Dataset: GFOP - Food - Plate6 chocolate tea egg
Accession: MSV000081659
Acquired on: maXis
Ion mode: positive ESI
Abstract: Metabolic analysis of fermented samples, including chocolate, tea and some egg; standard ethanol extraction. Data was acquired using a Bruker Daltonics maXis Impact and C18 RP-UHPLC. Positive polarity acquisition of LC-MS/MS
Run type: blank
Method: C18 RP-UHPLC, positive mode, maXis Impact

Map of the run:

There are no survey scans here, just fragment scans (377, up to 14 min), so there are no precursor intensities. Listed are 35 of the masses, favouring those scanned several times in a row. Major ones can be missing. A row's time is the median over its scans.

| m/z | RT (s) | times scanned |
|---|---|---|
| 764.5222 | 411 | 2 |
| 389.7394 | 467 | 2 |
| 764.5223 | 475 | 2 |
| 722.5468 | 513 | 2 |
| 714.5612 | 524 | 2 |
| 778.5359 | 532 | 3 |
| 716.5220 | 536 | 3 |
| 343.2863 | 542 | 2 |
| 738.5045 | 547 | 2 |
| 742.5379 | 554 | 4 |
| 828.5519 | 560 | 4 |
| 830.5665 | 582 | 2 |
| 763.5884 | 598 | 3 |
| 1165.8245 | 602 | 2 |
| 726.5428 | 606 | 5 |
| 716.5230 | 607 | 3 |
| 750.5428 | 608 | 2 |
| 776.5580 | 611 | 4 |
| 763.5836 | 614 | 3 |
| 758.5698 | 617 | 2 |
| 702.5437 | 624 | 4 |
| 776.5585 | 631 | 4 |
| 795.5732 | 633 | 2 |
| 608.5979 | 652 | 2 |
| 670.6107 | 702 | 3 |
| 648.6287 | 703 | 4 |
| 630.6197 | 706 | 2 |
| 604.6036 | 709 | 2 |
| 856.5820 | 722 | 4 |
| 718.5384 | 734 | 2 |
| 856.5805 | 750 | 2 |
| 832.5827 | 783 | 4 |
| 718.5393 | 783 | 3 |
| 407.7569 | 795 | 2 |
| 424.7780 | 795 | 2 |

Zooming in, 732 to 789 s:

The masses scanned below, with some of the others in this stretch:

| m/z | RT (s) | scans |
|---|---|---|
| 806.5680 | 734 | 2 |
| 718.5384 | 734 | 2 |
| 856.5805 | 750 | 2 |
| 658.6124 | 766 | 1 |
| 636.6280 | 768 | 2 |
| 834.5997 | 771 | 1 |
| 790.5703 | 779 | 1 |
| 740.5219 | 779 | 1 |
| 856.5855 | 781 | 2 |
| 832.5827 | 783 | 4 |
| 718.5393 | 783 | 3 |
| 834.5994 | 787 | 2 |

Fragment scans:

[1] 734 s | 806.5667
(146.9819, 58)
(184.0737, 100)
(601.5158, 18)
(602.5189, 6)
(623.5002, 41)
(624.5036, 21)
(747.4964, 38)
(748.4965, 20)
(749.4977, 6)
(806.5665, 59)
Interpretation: Best ion formula, uncertain: C44H82NNaO8P+. Estimated probability 0.74.
Peaks:
146.9819: C2H5NaO4P+
747.4964: C41H73NaO8P+ (loss of C3H9N)
806.5665: precursor

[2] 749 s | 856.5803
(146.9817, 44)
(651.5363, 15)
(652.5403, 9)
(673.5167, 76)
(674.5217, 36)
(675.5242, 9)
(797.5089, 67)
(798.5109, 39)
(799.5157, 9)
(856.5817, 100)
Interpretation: Tentatively the lipid PC 40:6 (C48H84NO8P, [M+Na]+). Estimated probability 0.56.
Peaks:
146.9817: C2H5NaO4P+
797.5089: C45H75NaO8P+ (loss of C3H9N)
798.5109: C44H74NNaO8P+ (loss of C4H10)
856.5817: precursor

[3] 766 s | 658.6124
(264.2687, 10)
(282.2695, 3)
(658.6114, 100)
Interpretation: [M+Na]+ of Cer 41:1;O2, C41H81NO3. Another ion of the same compound would help confirm this. Estimated probability 0.92.
Peaks:
264.2687: C18H34N+
658.6114: precursor

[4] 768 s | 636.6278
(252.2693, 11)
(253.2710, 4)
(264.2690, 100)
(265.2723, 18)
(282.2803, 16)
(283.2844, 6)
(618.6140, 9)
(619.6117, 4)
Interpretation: Comes out with scan 3, and the two masses fit one molecule, C41H81NO3, as [M+Na]+ there and [M+H]+ here. Fragments are those of a ceramide. Mass fits Cer 18:1;O2/23:0, C41H81NO3, as [M+H]+. Double-bond positions are not determined.
Peaks:
252.2693: C17H34N+
264.2690: C18H34N+
282.2803: C18H36NO+

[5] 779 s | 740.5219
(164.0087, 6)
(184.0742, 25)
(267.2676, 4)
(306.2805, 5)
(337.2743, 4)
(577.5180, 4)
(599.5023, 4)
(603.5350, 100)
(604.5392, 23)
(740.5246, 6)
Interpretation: [M+Na]+ of PE 34:1, C39H76NO8P. Another ion of the same compound would help confirm this. Estimated probability 0.93.
Peaks:
164.0087: C2H8NNaO4P+
306.2805: C20H36NO+
603.5350: C37H72NaO4+ (loss of C2H4NO4P)
740.5246: precursor

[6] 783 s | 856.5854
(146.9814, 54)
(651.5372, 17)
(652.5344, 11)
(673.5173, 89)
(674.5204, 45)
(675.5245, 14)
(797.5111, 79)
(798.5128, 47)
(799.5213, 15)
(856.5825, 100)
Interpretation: Tentatively the lipid PC 40:6 (C48H84NO8P, [M+Na]+). Estimated probability 0.56.
Peaks:
146.9814: C2H5NaO4P+
652.5344: C42H70NO4+
797.5111: C45H75NaO8P+ (loss of C3H9N)
799.5213: C45H77NaO8P+ (loss of C3H7N)
856.5825: precursor

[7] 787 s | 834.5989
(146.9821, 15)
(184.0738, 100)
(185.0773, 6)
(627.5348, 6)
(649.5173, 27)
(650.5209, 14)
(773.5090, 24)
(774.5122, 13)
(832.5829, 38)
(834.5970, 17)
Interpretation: [M+H]+ of PC 40:6, C48H84NO8P. Estimated probability 0.96.
Peaks:
627.5348: C41H71O4+
834.5970: precursor

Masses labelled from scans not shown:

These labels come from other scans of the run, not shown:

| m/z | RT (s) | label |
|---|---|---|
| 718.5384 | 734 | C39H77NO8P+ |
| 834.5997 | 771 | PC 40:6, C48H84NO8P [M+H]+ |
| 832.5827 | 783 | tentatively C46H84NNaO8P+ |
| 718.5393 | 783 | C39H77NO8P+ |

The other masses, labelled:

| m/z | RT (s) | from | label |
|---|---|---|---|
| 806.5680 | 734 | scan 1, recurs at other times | tentatively C44H82NNaO8P+ (perhaps background, or a peak's tail) |
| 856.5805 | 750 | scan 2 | tentatively PC 40:6, C48H84NO8P [M+Na]+ |
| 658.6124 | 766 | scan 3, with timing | probably [M+Na]+ of the molecule that gives 636.6280 (Cer 18:1;O2/23:0) |
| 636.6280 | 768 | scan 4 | Cer 18:1;O2/23:0, C41H81NO3 [M+H]+ |
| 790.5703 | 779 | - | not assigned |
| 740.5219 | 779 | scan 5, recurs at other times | likely PE 34:1, C39H76NO8P [M+Na]+ (perhaps background, or a peak's tail) |
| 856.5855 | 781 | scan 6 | tentatively PC 40:6, C48H84NO8P [M+Na]+ |
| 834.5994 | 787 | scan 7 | PC 40:6, C48H84NO8P [M+H]+ |

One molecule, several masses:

- At 768 s, 2 masses probably come from one molecule, Cer 18:1;O2/23:0 (C41H81NO3): 636.6280 [M+H]+ and 658.6124 [M+Na]+.